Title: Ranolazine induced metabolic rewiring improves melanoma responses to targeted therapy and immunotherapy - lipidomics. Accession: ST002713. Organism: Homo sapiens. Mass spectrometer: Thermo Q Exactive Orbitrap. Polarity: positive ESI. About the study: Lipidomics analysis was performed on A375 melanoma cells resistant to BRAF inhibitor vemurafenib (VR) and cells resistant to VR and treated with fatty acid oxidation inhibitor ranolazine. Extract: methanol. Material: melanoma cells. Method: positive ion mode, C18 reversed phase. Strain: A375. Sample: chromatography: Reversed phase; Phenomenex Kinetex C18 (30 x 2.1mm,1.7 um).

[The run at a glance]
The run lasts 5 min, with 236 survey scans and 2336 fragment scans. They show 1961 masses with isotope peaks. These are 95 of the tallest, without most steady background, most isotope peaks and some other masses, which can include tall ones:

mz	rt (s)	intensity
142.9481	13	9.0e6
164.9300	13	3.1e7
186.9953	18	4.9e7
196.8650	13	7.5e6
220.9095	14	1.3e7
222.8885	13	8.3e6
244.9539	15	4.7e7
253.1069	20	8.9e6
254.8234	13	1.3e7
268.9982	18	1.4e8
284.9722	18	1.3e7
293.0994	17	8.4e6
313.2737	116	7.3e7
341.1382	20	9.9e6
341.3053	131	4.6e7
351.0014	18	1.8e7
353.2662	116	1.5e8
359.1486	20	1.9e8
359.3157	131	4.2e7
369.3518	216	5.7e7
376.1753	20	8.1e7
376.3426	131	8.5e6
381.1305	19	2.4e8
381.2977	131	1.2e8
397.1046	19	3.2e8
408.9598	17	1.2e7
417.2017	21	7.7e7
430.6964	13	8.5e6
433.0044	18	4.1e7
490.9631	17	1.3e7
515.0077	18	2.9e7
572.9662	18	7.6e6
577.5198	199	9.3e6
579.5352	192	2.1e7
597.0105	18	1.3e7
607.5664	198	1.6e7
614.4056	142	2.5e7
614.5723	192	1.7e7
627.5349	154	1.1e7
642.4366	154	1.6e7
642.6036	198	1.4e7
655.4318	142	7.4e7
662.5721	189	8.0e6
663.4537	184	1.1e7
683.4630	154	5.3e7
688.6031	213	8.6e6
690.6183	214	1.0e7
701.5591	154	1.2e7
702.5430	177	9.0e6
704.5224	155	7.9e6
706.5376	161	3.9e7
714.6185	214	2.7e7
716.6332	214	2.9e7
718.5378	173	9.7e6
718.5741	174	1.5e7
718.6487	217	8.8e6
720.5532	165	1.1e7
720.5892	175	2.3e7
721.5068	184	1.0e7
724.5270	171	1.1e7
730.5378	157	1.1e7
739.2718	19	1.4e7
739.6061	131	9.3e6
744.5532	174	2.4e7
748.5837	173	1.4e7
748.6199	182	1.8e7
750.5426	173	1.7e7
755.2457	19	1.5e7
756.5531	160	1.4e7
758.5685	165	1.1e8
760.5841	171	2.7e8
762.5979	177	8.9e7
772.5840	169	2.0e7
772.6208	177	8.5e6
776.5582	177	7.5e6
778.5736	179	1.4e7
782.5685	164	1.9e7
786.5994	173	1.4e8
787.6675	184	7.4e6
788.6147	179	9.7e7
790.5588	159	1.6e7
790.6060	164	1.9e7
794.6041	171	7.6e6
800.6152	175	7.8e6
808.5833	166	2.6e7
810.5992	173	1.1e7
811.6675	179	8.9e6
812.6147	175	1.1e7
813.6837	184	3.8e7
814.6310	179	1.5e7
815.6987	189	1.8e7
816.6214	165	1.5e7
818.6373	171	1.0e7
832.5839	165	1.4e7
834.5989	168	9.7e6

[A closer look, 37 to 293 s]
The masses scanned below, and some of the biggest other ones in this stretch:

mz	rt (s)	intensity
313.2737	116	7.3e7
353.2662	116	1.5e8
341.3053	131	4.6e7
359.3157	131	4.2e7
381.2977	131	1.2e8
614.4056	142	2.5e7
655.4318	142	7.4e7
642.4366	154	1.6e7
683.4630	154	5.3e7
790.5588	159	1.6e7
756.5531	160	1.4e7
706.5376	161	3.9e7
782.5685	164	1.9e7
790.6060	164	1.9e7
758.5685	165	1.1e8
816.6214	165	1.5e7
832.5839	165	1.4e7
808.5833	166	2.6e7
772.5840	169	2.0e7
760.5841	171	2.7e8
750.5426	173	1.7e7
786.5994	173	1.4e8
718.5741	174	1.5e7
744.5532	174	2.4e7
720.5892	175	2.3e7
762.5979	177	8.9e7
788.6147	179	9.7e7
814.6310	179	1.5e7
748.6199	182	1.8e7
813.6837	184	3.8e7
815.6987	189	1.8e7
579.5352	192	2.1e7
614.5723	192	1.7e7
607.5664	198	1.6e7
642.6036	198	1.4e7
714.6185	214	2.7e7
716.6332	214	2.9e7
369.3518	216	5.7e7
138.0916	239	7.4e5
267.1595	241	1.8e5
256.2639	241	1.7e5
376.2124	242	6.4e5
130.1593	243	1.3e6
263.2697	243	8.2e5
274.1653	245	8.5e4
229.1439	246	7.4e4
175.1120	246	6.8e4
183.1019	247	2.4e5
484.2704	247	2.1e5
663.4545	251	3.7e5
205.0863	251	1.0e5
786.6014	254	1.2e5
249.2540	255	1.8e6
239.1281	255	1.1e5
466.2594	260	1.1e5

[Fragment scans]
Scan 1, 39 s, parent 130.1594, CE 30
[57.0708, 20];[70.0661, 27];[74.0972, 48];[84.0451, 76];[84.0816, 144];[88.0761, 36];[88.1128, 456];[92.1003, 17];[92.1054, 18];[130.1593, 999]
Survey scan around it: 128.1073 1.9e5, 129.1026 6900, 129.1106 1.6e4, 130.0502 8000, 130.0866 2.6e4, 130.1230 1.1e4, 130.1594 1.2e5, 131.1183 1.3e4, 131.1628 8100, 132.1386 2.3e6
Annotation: Ion formula C8H20N+; adduct and structure open. (p = 1.00). Likely class: Organonitrogen compounds.
Annotated peaks: 57.0708: C4H9+ (loss of C4H11N); 74.0972: C4H12N+ (loss of C4H8); 88.1128: C5H14N+ (loss of C3H6); 130.1593: C8H20N+ (precursor)

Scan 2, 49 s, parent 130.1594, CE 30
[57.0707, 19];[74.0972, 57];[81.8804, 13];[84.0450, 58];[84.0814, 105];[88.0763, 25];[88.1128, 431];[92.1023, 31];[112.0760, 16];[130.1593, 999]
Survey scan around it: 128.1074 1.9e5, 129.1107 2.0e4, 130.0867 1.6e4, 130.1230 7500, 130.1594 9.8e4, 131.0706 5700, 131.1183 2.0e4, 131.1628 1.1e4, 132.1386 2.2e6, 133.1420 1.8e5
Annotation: Ion formula C8H20N+; adduct and structure open. (p = 0.98). Likely class: Organonitrogen compounds. A better scan would help confirm this.
Annotated peaks: 57.0707: C4H9+ (loss of C4H11N); 74.0972: C4H12N+ (loss of C4H8); 88.1128: C5H14N+ (loss of C3H6); 130.1593: C8H20N+ (precursor)

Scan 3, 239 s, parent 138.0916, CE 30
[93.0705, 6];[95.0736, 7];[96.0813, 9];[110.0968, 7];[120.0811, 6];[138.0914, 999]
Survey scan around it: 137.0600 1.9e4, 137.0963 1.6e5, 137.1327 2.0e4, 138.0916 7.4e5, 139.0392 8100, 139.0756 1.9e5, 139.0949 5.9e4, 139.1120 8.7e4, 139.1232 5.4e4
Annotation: Ion formula C8H12NO+; adduct and structure open. (p = 1.00).
Annotated peaks: 93.0705: C7H9+ (loss of CH3NO); 96.0813: C6H10N+ (loss of C2H2O); 110.0968: C7H12N+ (loss of CO); 120.0811: C8H10N+ (loss of H2O); 138.0914: C8H12NO+ (precursor)

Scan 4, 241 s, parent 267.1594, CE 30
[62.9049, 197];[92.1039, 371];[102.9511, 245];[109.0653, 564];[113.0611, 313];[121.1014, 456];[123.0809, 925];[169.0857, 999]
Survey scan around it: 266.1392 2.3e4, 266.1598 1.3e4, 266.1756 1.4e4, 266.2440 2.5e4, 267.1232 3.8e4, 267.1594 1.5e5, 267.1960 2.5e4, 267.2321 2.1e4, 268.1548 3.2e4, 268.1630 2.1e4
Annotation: Ion formula C15H23O4+; adduct and structure open. (p = 1.00).
Annotated peaks: 109.0653: C7H9O+; 113.0611: C6H9O2+; 121.1014: C9H13+; 123.0809: C8H11O+

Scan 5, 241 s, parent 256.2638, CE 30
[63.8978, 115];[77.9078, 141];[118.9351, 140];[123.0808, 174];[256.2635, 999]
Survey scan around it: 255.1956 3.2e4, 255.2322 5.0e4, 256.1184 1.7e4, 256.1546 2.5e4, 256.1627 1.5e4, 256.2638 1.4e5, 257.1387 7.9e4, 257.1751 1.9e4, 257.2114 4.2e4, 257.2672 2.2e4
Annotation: Tentative composition C16H34NO+.

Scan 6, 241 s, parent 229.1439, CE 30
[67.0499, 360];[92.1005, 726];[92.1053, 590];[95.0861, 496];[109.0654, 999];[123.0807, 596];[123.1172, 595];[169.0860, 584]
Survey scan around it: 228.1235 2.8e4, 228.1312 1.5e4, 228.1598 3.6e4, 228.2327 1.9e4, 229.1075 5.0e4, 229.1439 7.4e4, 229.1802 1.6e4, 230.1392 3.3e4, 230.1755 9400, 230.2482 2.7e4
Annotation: Likely formula C12H20O4 ([M+H]+, ion C12H21O4+). (p = 0.90).
Annotated peaks: 95.0861: C7H11+; 109.0654: C7H9O+; 123.0807: C8H11O+; 123.1172: C9H15+; 169.0860: C9H13O3+ (loss of C3H8O)

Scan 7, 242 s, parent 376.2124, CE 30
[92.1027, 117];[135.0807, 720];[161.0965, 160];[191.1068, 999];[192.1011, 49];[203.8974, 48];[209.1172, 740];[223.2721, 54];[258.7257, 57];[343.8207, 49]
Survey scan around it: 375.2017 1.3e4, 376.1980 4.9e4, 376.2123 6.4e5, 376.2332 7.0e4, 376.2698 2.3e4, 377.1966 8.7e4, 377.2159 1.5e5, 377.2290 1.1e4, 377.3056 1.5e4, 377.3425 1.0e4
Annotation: Ion formula C21H30NO5+; adduct and structure open. Another ion of the same compound would help confirm this. (p = 0.98).
Annotated peaks: 135.0807: C9H11O+; 161.0965: C11H13O+; 191.1068: C12H15O2+

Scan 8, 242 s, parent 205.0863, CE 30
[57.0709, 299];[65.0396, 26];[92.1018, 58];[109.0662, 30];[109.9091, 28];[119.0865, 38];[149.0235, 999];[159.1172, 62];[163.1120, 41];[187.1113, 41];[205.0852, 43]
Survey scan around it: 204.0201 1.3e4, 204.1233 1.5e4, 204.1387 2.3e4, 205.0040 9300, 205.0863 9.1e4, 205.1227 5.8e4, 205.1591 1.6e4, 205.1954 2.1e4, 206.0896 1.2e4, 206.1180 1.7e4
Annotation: Ion formula C12H13O3+; adduct and structure open. (p = 1.00) The spectrum may be mixed.
Annotated peaks: 57.0709: C4H9+; 149.0235: C8H5O3+ (loss of C4H8); 205.0852: C12H13O3+ (precursor)

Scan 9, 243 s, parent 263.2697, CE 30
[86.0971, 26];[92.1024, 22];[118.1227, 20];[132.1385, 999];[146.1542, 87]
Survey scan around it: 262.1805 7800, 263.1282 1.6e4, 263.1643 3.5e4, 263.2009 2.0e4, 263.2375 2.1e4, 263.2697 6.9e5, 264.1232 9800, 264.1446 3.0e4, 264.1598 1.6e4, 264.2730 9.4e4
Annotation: The ion at 132.1385 would be the monomer if this is a proton-bound dimer. Low-mass fragments fit 146.1542 C8H20NO+, 132.1385 C7H18NO+.

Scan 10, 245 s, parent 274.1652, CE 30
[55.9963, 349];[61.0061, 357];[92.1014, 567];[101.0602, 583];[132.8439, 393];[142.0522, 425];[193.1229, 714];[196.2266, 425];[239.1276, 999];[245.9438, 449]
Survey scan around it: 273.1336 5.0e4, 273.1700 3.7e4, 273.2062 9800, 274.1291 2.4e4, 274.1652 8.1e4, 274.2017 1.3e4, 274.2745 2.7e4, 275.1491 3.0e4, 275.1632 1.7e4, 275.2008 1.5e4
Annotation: Ion formula C13H24NO5+; adduct and structure open. A better scan would help confirm this.

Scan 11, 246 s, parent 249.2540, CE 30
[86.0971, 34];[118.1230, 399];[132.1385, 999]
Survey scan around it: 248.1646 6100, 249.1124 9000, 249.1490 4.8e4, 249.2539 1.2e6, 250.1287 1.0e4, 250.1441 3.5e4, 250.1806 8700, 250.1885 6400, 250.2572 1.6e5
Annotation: Low-mass fragments fit 132.1385 C7H18NO+, 118.1230 C6H16NO+.

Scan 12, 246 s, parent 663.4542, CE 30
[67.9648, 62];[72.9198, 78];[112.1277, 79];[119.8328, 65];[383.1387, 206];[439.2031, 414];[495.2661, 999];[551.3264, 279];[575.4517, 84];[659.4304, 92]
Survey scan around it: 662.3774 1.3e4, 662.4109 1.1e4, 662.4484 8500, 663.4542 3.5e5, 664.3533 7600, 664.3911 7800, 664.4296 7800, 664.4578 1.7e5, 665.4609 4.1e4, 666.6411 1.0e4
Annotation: Ion formula C42H64O4P+; adduct and structure open. A better scan would help confirm this.

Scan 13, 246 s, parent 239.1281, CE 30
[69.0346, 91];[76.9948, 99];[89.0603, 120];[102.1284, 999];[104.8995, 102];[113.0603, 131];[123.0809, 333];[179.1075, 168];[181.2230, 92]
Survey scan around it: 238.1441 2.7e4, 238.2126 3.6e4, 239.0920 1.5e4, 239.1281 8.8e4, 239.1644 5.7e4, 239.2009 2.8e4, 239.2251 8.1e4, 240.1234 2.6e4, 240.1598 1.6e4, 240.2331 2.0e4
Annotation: Ion formula C13H19O4+; adduct and structure open. May be an in-source fragment. Some main peaks are unassigned, so the spectrum may be mixed. The spectrum may be mixed.

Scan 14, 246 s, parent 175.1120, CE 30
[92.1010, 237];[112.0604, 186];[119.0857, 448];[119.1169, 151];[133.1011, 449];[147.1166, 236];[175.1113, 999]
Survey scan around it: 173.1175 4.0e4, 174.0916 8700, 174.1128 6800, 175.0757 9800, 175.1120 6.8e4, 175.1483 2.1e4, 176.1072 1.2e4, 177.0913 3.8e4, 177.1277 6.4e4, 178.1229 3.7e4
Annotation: Ion formula C12H15O+; adduct and structure open. A better scan would help confirm this. (p = 0.97).
Annotated peaks: 119.0857: C9H11+ (loss of C3H4O); 133.1011: C10H13+ (loss of C2H2O); 175.1113: C12H15O+ (precursor)

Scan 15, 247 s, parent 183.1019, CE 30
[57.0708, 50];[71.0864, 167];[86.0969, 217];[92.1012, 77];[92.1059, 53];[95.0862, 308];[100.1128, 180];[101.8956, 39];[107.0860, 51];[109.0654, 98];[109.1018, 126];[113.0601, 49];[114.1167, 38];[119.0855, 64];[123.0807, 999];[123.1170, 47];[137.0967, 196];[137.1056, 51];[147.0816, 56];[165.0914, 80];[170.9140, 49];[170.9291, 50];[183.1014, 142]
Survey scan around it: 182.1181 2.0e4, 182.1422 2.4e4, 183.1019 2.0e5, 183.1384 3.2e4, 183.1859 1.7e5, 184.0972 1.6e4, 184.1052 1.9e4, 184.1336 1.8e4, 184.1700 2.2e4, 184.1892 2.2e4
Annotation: Losses from the precursor: C2H4O2 to 123.0807. Low-mass fragments fit 137.0967 C9H13O+, 119.0855 C9H11+, 109.1018 C8H13+, 109.0654 C7H9O+, 107.0860 C8H11+, 95.0862 C7H11+, 71.0864 C5H11+. The spectrum may be mixed.

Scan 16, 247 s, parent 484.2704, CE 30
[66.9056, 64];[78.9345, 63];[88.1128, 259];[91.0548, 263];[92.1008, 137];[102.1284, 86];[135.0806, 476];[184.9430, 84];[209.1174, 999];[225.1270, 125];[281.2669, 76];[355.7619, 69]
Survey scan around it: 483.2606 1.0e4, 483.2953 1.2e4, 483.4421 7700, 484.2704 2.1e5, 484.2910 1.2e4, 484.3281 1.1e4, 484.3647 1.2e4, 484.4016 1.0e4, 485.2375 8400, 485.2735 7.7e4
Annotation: Tentative composition C28H38NO6+. Another ion of the same compound would help confirm this.

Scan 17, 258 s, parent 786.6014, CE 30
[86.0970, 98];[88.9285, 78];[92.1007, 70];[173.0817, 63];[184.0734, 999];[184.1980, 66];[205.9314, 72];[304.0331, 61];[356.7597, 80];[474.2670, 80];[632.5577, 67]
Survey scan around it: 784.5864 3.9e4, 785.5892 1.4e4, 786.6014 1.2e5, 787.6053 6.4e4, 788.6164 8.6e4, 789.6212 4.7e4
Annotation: PC 36:2, C44H84NO8P, [M+H]+; phosphatidylcholine by its class-specific fragments. Sum composition; the individual chains are not resolved.
Annotated peaks: 86.0970: C5H12N+; 173.0817: C8H13O4+; 184.0734: C5H15NO4P+

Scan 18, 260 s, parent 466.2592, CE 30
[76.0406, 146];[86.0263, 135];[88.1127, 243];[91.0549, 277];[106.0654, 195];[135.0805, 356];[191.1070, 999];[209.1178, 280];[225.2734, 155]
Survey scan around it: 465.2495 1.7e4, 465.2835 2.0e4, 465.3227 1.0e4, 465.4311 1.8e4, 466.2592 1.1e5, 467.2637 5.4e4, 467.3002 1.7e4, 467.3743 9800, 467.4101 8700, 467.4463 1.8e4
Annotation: Ion formula C28H36NO5+; adduct and structure open. (p = 0.93).
Annotated peaks: 91.0549: C7H7+; 135.0805: C9H11O+; 191.1070: C12H15O2+; 209.1178: C12H17O3+

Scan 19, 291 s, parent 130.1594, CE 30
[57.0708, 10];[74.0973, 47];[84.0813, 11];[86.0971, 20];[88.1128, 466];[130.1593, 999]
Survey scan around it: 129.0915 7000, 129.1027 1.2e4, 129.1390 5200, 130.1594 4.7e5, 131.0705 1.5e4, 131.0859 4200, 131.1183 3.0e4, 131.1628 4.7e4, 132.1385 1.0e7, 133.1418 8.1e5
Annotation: Ion formula C8H20N+; adduct and structure open. (p = 1.00). Likely class: Organonitrogen compounds.
Annotated peaks: 74.0973: C4H12N+ (loss of C4H8); 86.0971: C5H12N+ (loss of C3H8); 88.1128: C5H14N+ (loss of C3H6); 130.1593: C8H20N+ (precursor)

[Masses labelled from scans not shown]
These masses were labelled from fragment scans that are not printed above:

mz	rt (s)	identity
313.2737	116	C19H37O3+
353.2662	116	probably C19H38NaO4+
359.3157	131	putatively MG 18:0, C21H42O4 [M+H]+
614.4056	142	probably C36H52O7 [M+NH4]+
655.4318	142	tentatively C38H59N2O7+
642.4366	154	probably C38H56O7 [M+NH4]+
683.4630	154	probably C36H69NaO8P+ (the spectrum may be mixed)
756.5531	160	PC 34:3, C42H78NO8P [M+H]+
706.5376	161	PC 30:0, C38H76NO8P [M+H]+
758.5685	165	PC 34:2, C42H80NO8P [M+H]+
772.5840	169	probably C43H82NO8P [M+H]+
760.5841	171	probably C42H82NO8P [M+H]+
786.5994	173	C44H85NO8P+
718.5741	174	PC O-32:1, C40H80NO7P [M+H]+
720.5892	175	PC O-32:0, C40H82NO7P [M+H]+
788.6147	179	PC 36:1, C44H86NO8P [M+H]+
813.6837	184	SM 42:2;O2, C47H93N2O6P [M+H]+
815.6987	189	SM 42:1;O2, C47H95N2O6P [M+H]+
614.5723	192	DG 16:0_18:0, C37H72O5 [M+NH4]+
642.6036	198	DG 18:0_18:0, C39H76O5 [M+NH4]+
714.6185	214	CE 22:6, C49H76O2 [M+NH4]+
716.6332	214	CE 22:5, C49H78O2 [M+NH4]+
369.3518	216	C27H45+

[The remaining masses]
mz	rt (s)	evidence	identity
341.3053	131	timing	probably [M+H-H2O]+ of the molecule that gives 359.3157 (putatively MG 18:0)
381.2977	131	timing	probably [M+Na]+ of the molecule that gives 359.3157 (putatively MG 18:0)
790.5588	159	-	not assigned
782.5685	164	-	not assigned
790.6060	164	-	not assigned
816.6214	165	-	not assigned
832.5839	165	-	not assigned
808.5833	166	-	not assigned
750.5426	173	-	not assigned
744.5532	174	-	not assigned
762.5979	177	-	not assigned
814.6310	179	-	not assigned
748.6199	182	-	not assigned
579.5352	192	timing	probably [M+H-H2O]+ of the molecule that gives 614.5723 (DG 16:0_18:0)
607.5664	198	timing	probably [M+H-H2O]+ of the molecule that gives 642.6036 (DG 18:0_18:0)
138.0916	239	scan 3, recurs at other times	C8H12NO+ (perhaps background, or a peak's tail)
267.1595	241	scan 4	C15H23O4+
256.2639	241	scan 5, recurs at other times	tentatively C16H34NO+ (perhaps background, or a peak's tail)
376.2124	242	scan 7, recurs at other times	probably C21H30NO5+ (perhaps background, or a peak's tail)
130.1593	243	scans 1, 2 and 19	C8H20N+
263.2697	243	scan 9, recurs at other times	not assigned (perhaps background, or a peak's tail)
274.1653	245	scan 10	probably C13H24NO5+
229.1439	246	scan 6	probably C12H20O4 [M+H]+
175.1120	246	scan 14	probably C12H15O+
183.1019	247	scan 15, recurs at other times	not assigned (perhaps background, or a peak's tail)
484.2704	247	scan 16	tentatively C28H38NO6+
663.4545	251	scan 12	probably C42H64O4P+
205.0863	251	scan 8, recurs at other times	C12H13O3+ (the spectrum may be mixed) (perhaps background, or a peak's tail)
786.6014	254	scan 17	PC 36:2, C44H84NO8P [M+H]+
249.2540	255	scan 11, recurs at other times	not assigned (perhaps background, or a peak's tail)
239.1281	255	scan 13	probably C13H19O4+ (the spectrum may be mixed)
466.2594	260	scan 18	C28H36NO5+

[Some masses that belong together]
- At 131 s, 3 masses probably come from one molecule, putatively MG 18:0 (C21H42O4): 359.3157 [M+H]+, 381.2977 [M+Na]+ and 341.3053 [M+H-H2O]+.
- At 192 s, 2 masses probably come from one molecule, DG 16:0_18:0 (C37H72O5): 614.5723 [M+NH4]+ and 579.5352 [M+H-H2O]+.
- At 198 s, 2 masses probably come from one molecule, DG 18:0_18:0 (C39H76O5): 642.6036 [M+NH4]+ and 607.5664 [M+H-H2O]+.